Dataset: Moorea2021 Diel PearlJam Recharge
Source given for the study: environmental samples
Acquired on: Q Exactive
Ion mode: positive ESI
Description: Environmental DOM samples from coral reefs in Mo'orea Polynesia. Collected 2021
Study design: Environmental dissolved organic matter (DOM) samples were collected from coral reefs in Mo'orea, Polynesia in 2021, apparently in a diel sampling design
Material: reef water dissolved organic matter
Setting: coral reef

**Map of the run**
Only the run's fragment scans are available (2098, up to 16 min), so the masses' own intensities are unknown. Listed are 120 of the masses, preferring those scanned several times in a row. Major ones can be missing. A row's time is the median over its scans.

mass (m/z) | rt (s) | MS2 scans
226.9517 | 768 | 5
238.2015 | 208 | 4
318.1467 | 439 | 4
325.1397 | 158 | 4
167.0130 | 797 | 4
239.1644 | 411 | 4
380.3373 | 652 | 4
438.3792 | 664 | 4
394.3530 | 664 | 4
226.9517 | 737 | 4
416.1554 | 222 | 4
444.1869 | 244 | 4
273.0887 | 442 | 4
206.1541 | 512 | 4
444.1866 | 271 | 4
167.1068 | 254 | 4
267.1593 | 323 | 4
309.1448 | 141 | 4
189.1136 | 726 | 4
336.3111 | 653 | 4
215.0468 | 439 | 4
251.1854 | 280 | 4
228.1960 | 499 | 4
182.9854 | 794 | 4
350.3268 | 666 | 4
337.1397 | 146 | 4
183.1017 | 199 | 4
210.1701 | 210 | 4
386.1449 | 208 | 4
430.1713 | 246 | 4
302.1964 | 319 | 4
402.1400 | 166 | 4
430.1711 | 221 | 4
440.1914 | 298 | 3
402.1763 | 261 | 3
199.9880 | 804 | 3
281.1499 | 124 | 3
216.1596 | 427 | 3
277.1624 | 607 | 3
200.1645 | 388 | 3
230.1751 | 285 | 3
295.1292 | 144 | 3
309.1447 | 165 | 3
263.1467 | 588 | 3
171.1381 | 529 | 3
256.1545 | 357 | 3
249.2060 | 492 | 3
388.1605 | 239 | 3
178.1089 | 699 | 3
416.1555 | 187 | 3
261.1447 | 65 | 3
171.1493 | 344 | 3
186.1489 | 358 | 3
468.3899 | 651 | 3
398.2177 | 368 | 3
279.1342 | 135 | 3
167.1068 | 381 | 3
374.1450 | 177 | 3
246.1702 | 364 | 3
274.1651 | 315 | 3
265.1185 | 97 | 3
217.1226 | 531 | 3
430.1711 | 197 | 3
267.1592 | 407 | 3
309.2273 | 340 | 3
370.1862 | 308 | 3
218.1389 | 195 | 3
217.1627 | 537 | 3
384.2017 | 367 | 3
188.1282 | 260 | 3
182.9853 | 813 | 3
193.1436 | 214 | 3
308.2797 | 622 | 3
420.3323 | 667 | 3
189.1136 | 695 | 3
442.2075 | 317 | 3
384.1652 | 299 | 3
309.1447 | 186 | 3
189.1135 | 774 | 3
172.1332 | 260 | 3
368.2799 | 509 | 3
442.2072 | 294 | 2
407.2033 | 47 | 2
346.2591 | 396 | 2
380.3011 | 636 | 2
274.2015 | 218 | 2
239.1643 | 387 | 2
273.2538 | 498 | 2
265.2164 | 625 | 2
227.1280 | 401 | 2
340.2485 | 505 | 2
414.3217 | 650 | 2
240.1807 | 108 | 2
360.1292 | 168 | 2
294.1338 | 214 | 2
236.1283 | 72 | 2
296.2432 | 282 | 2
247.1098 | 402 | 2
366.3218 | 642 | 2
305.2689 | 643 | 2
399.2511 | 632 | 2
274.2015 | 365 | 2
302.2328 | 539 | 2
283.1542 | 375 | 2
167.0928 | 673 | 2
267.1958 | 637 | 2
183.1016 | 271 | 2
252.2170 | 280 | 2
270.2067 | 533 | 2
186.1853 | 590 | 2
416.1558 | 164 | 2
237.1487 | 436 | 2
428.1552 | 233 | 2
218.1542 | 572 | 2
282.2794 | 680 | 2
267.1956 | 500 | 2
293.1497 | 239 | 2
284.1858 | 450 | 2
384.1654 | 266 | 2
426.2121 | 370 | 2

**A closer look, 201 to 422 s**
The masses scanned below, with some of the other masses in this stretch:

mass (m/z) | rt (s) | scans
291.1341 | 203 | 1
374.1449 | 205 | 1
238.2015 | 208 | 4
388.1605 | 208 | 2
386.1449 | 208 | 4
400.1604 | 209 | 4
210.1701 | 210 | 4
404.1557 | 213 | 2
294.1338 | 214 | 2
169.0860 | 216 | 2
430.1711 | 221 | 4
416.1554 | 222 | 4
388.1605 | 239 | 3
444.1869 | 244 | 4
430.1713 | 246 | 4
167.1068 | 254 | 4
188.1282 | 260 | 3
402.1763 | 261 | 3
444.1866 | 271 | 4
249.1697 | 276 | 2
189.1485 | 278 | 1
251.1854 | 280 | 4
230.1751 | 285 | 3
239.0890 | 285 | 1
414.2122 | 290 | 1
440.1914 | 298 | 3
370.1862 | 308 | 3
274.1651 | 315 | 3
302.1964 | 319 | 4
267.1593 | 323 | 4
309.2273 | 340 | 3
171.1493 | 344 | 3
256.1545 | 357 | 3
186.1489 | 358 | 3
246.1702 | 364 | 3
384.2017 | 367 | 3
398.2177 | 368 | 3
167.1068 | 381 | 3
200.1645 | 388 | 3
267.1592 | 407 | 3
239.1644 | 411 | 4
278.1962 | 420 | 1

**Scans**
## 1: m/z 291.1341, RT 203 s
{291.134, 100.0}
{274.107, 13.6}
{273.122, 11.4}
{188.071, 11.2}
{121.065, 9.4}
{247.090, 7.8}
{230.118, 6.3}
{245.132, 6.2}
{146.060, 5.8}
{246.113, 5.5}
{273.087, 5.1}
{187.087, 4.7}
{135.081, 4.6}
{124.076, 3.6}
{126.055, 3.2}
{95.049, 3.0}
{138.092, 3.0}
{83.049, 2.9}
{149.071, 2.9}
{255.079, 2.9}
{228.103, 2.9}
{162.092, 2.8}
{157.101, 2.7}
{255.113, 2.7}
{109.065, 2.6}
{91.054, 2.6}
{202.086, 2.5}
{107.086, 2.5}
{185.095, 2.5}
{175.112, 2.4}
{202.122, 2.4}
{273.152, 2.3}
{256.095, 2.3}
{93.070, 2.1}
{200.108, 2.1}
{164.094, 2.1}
Ion formula C15H19N2O4+; adduct and structure open. Estimated probability 0.99.
Peak assignments: 83.049 C5H7O+ | 91.054 C7H7+ | 93.070 C7H9+ | 95.049 C6H7O+ | 107.086 C8H11+ | 109.065 C7H9O+ | 121.065 C8H9O+ | 124.076 C7H10NO+ | 126.055 C6H8NO2+ | 135.081 C9H11O+ | 138.092 C8H12NO+ | 146.060 C9H8NO+ | 149.071 C8H9N2O+ | 157.101 C12H13+ | 162.092 C10H12NO+ | 164.094 C9H12N2O+• | 175.112 C12H15O+ | 185.095 C13H13O+ | 187.087 C11H11N2O+ | 188.071 C11H10NO2+ | 200.108 C13H14NO+ | 202.086 C12H12NO2+ | 202.122 C13H16NO+ | 230.118 C14H16NO2+ | 246.113 C14H16NO3+ | 255.113 C15H15N2O2+ | 274.107 C15H16NO4+ | 291.134 C15H19N2O4+ (precursor)

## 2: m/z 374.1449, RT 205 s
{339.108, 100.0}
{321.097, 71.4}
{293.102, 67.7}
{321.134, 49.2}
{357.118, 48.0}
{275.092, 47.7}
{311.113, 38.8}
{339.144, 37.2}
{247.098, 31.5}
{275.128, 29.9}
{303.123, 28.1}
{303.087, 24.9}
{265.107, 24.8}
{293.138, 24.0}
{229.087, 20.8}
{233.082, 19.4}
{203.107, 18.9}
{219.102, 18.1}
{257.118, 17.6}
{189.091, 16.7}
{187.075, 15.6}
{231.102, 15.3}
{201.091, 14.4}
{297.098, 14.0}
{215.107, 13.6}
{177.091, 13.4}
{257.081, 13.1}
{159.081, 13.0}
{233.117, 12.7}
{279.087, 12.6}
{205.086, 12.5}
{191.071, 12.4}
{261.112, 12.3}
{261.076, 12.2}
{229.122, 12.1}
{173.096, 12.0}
Likely formula C16H20O9 ([M+NH4]+, ion C16H24NO9+). Estimated probability 0.99.
Peak assignments: 159.081 C11H11O+ | 173.096 C12H13O+ | 177.091 C11H13O2+ | 187.075 C12H11O2+ | 189.091 C12H13O2+ | 191.071 C11H11O3+ | 201.091 C13H13O2+ | 203.107 C13H15O2+ | 205.086 C12H13O3+ | 215.107 C14H15O2+ | 219.102 C13H15O3+ | 229.087 C14H13O3+ | 229.122 C15H17O2+ | 231.102 C14H15O3+ | 233.082 C13H13O4+ | 233.117 C14H17O3+ | 247.098 C14H15O4+ | 257.081 C15H13O4+ | 261.076 C14H13O5+ | 261.112 C15H17O4+ | 265.107 C14H17O5+ | 275.092 C15H15O5+ | 279.087 C14H15O6+ | 293.102 C15H17O6+ | 297.098 C14H17O7+ | 303.087 C16H15O6+ | 311.113 C15H19O7+ | 321.097 C16H17O7+ | 339.108 C16H19O8+ | 357.118 C16H21O9+

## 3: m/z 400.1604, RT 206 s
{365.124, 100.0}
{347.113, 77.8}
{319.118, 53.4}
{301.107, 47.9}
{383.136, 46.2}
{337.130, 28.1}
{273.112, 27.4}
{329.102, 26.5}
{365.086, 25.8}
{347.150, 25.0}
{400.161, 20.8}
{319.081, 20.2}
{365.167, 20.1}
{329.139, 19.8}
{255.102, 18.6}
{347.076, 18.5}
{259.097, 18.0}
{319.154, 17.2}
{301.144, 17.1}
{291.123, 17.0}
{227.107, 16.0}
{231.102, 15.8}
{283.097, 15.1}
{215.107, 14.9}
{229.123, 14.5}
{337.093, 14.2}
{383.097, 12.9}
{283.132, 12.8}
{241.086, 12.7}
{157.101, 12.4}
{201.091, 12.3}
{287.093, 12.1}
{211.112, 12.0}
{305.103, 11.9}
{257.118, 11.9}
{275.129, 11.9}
Likely formula C18H22O9 ([M+NH4]+, ion C18H26NO9+). Estimated probability 0.97.
Peak assignments: 157.101 C12H13+ | 201.091 C13H13O2+ | 211.112 C15H15O+ | 215.107 C14H15O2+ | 227.107 C15H15O2+ | 229.123 C15H17O2+ | 231.102 C14H15O3+ | 241.086 C15H13O3+ | 255.102 C16H15O3+ | 257.118 C16H17O3+ | 259.097 C15H15O4+ | 273.112 C16H17O4+ | 275.129 C16H19O4+ | 283.097 C17H15O4+ | 287.093 C16H15O5+ | 291.123 C16H19O5+ | 301.107 C17H17O5+ | 319.081 C16H15O7+ | 319.118 C17H19O6+ | 329.102 C18H17O6+ | 337.093 C16H17O8+ | 347.113 C18H19O7+ | 365.124 C18H21O8+ | 400.161 C18H26NO9+ (precursor)

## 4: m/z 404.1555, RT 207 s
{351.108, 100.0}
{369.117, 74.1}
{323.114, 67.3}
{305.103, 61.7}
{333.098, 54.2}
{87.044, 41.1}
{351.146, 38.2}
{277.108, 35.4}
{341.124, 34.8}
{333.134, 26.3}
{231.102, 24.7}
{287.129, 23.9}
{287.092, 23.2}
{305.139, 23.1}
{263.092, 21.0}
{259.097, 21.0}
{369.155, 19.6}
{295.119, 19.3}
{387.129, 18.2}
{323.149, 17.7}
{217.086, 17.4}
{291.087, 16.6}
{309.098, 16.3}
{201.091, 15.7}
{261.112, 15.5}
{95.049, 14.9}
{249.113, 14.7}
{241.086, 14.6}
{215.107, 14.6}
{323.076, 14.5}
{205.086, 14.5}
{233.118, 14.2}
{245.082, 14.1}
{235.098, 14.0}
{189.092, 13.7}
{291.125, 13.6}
Likely formula C17H22O10 ([M+NH4]+, ion C17H26NO10+). Estimated probability 0.97.
Peak assignments: 87.044 C4H7O2+ | 95.049 C6H7O+ | 189.092 C12H13O2+ | 201.091 C13H13O2+ | 205.086 C12H13O3+ | 215.107 C14H15O2+ | 217.086 C13H13O3+ | 231.102 C14H15O3+ | 233.118 C14H17O3+ | 241.086 C15H13O3+ | 249.113 C14H17O4+ | 259.097 C15H15O4+ | 261.112 C15H17O4+ | 263.092 C14H15O5+ | 277.108 C15H17O5+ | 287.092 C16H15O5+ | 291.087 C15H15O6+ | 295.119 C15H19O6+ | 305.103 C16H17O6+ | 309.098 C15H17O7+ | 323.076 C15H15O8+ | 323.114 C16H19O7+ | 333.098 C17H17O7+ | 341.124 C16H21O8+ | 351.108 C17H19O8+ | 387.129 C17H23O10+

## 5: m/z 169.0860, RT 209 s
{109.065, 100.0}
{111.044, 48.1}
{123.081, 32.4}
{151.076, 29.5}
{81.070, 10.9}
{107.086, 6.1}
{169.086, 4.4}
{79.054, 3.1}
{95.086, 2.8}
Ion formula C9H13O3+; adduct and structure open. Estimated probability 1.00.
Peak assignments: 81.070 C6H9+ | 107.086 C8H11+ | 109.065 C7H9O+ | 111.044 C6H7O2+ | 123.081 C8H11O+ | 151.076 C9H11O2+ | 169.086 C9H13O3+ (precursor)

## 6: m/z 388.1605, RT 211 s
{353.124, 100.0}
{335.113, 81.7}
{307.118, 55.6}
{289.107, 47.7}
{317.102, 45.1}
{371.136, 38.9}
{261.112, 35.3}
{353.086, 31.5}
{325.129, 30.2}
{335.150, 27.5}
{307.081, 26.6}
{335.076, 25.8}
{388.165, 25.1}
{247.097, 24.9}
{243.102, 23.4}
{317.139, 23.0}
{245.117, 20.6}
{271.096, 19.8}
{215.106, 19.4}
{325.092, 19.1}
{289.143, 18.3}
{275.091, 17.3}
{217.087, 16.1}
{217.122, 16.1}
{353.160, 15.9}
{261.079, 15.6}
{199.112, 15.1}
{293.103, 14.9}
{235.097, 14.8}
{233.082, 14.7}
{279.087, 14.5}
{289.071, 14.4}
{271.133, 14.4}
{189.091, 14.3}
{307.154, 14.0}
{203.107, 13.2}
Likely formula C17H22O9 ([M+NH4]+, ion C17H26NO9+). Estimated probability 0.97.
Peak assignments: 189.091 C12H13O2+ | 199.112 C14H15O+ | 203.107 C13H15O2+ | 215.106 C14H15O2+ | 217.122 C14H17O2+ | 235.097 C13H15O4+ | 243.102 C15H15O3+ | 245.117 C15H17O3+ | 247.097 C14H15O4+ | 261.112 C15H17O4+ | 271.096 C16H15O4+ | 275.091 C15H15O5+ | 279.087 C14H15O6+ | 289.071 C15H13O6+ | 289.107 C16H17O5+ | 293.103 C15H17O6+ | 307.081 C15H15O7+ | 307.118 C16H19O6+ | 317.102 C17H17O6+ | 325.092 C15H17O8+ | 325.129 C16H21O7+ | 335.113 C17H19O7+ | 353.124 C17H21O8+ | 388.165 C17H26NO9+ (precursor)

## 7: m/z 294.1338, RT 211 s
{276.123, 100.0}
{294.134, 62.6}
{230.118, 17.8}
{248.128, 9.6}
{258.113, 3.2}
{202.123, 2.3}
Likely formula C15H19NO5 ([M+H]+, ion C15H20NO5+). Estimated probability 0.94.
Peak assignments: 230.118 C14H16NO2+ | 248.128 C14H18NO3+ | 276.123 C15H18NO4+ | 294.134 C15H20NO5+ (precursor)

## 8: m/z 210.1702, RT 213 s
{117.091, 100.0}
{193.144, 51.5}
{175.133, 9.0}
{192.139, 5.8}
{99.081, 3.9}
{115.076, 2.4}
Likely formula C9H20O4 ([M+NH4]+, ion C9H24NO4+). Estimated probability 0.99.
Peak assignments: 117.091 C6H13O2+ | 175.133 C9H19O3+ | 193.144 C9H21O4+
Possible structures for C9H20O4 [M+NH4]+ (probability): 1-[2-(2-hydroxypropoxy)propoxy]propan-2-ol, CC(O)COCC(C)OCC(C)O 12% | 3-[3-(3-hydroxypropoxy)propoxy]propan-1-ol, OCCCOCCCOCCCO 8% | none of these 80%

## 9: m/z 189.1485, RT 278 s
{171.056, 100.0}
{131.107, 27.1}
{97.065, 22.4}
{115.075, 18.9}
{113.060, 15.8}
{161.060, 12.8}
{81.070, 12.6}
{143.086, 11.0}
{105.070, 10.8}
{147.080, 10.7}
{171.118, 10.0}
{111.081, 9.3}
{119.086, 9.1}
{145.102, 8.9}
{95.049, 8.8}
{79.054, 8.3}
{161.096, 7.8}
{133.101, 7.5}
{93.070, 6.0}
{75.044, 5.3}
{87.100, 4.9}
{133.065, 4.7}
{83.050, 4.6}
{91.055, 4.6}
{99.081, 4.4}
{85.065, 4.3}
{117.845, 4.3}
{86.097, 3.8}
Ion formula probably C10H21O3+.

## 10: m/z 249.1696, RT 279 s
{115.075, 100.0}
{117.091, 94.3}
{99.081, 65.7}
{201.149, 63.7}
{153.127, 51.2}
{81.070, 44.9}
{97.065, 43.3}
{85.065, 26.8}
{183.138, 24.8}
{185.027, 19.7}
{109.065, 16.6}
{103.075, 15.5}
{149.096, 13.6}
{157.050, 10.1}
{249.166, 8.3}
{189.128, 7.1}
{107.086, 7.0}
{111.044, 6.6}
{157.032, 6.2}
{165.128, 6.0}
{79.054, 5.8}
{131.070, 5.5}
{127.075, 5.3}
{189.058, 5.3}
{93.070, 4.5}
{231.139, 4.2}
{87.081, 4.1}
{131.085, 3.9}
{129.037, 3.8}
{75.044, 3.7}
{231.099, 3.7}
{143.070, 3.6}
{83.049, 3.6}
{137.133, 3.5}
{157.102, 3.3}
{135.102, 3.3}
Likely formula C12H24O5 ([M+H]+, ion C12H25O5+). Estimated probability 0.88.
Peak assignments: 79.054 C6H7+ | 81.070 C6H9+ | 85.065 C5H9O+ | 87.081 C5H11O+ | 93.070 C7H9+ | 97.065 C6H9O+ | 99.081 C6H11O+ | 103.075 C5H11O2+ | 107.086 C8H11+ | 109.065 C7H9O+ | 111.044 C6H7O2+ | 115.075 C6H11O2+ | 117.091 C6H13O2+ | 127.075 C7H11O2+ | 131.070 C6H11O3+ | 149.096 C10H13O+ | 153.127 C10H17O+ | 165.128 C11H17O+ | 183.138 C11H19O2+ | 201.149 C11H21O3+

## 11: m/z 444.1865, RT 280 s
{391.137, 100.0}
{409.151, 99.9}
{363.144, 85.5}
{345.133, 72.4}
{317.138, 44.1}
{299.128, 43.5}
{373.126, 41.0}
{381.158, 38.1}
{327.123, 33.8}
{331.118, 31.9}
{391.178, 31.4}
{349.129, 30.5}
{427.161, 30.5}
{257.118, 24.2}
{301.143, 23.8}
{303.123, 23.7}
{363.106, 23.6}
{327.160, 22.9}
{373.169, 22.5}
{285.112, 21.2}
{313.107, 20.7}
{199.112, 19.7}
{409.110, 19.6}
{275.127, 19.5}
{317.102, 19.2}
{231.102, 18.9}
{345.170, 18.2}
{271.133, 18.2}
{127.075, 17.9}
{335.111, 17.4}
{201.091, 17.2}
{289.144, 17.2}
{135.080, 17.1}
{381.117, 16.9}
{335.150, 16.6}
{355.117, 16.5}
Likely formula C20H26O10 ([M+NH4]+, ion C20H30NO10+). Estimated probability 0.96.
Peak assignments: 127.075 C7H11O2+ | 135.080 C9H11O+ | 199.112 C14H15O+ | 201.091 C13H13O2+ | 231.102 C14H15O3+ | 271.133 C17H19O3+ | 275.127 C16H19O4+ | 285.112 C17H17O4+ | 289.144 C17H21O4+ | 299.128 C18H19O4+ | 303.123 C17H19O5+ | 313.107 C18H17O5+ | 317.102 C17H17O6+ | 317.138 C18H21O5+ | 327.123 C19H19O5+ | 331.118 C18H19O6+ | 335.150 C18H23O6+ | 345.133 C19H21O6+ | 349.129 C18H21O7+ | 363.144 C19H23O7+ | 409.151 C20H25O9+ | 427.161 C20H27O10+

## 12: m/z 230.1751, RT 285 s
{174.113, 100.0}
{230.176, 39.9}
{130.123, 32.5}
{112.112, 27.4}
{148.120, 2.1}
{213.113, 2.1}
[M+H]+ of C12H23NO3, probably Icaridin, CCC(C)OC(=O)N1CCCCC1CCO. Estimated probability 0.81.
Peak assignments: 112.112 C7H14N+ | 130.123 C7H16NO+ | 174.113 C8H16NO3+ | 230.176 C12H24NO3+ (precursor)
Possible structures for C12H23NO3 [M+H]+ (probability): Icaridin, CCC(C)OC(=O)N1CCCCC1CCO 81% | none of these 19%

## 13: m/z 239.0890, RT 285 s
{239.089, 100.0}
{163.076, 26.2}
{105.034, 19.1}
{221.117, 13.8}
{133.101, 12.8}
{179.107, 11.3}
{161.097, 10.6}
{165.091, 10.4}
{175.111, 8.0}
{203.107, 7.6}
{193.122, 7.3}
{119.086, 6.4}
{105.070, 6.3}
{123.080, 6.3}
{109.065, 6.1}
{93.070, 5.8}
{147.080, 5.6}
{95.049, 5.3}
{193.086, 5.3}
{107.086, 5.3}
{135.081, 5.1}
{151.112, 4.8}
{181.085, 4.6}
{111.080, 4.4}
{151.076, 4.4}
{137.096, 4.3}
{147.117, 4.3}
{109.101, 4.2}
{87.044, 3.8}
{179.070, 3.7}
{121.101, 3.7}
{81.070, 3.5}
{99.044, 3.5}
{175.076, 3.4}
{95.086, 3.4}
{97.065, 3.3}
Ion formula probably C10H16NaO5+. This ion alone may not settle the call. Estimated probability 0.88.
Peak assignments: 81.070 C6H9+ | 87.044 C4H7O2+ | 93.070 C7H9+ | 95.049 C6H7O+ | 95.086 C7H11+ | 97.065 C6H9O+ | 99.044 C5H7O2+ | 105.034 C7H5O+ | 105.070 C8H9+ | 107.086 C8H11+ | 109.065 C7H9O+ | 109.101 C8H13+ | 111.080 C7H11O+ | 119.086 C9H11+ | 121.101 C9H13+ | 123.080 C8H11O+ | 135.081 C9H11O+ | 137.096 C9H13O+ | 147.080 C10H11O+ | 151.076 C9H11O2+ | 163.076 C10H11O2+ | 165.091 C10H13O2+ | 179.070 C10H11O3+ | 181.085 C10H13O3+ | 239.089 C10H16NaO5+ (precursor)

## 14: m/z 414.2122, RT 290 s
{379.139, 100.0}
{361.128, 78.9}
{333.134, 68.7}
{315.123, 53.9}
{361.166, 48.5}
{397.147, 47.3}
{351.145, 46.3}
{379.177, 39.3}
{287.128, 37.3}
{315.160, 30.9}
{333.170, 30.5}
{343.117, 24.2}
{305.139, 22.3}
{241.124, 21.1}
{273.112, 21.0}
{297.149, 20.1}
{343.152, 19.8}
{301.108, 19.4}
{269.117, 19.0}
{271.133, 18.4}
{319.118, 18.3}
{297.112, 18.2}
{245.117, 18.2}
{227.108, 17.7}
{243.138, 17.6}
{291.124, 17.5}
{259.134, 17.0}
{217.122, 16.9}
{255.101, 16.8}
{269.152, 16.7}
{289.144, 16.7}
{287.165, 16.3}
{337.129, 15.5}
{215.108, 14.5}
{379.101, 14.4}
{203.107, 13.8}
Likely formula C20H28O8 ([M+NH4]+, ion C20H32NO8+). Estimated probability 0.97.
Peak assignments: 203.107 C13H15O2+ | 215.108 C14H15O2+ | 217.122 C14H17O2+ | 269.117 C17H17O3+ | 271.133 C17H19O3+ | 287.128 C17H19O4+ | 287.165 C18H23O3+ | 289.144 C17H21O4+ | 297.112 C18H17O4+ | 297.149 C19H21O3+ | 301.108 C17H17O5+ | 305.139 C17H21O5+ | 315.123 C18H19O5+ | 315.160 C19H23O4+ | 319.118 C17H19O6+ | 333.134 C18H21O6+ | 333.170 C19H25O5+ | 337.129 C17H21O7+ | 351.145 C18H23O7+ | 361.166 C20H25O6+

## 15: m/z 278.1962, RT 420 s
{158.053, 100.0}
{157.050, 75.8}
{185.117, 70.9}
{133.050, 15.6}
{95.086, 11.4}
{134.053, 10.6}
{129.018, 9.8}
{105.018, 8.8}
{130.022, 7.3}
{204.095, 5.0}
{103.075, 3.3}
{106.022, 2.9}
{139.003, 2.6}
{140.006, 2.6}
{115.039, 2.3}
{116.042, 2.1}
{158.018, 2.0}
Likely formula C13H24O5 ([M+NH4]+, ion C13H28NO5+). Much of the strong signal is not assigned to this ion.

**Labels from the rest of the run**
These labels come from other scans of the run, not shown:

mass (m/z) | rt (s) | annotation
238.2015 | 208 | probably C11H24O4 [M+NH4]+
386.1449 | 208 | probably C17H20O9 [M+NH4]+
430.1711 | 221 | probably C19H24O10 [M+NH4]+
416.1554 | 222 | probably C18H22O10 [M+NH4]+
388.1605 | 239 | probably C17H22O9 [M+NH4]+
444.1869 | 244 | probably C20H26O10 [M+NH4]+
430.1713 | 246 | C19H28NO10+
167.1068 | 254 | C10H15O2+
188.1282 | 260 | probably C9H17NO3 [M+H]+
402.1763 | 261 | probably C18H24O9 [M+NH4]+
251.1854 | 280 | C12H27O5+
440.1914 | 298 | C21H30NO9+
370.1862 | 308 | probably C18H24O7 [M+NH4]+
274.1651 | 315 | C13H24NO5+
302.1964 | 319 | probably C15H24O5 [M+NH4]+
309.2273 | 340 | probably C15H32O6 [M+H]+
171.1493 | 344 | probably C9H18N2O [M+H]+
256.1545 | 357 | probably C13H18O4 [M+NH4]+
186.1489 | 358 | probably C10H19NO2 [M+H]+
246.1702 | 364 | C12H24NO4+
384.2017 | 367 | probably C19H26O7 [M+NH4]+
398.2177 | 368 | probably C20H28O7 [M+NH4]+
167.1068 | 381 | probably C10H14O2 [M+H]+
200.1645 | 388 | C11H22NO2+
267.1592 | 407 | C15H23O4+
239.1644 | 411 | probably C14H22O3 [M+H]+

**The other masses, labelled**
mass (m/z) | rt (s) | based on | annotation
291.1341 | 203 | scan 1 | C15H19N2O4+
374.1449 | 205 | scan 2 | probably C16H20O9 [M+NH4]+
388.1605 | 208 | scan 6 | probably C17H22O9 [M+NH4]+
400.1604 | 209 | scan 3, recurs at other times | probably C18H22O9 [M+NH4]+ (perhaps background, or a peak's tail)
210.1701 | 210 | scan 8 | probably C9H20O4 [M+NH4]+
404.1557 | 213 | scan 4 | probably C17H22O10 [M+NH4]+
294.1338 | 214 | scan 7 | probably C15H19NO5 [M+H]+
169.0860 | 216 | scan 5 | C9H13O3+
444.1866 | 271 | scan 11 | probably C20H26O10 [M+NH4]+
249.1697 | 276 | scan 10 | probably C12H24O5 [M+H]+
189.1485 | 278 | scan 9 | tentatively C10H21O3+
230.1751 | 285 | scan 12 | likely Icaridin, C12H23NO3 [M+H]+
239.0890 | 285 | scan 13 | tentatively C10H16NaO5+
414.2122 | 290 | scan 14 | probably C20H28O8 [M+NH4]+
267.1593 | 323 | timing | probably [M+H-H2O]+ of the molecule that gives 302.1964 (C15H24O5)
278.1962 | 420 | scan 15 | probably C13H24O5 [M+NH4]+ (the spectrum may be mixed)

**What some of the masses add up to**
- At 319 s, 2 masses probably come from one molecule, C15H24O5: 302.1964 [M+NH4]+ and 267.1593 [M+H-H2O]+.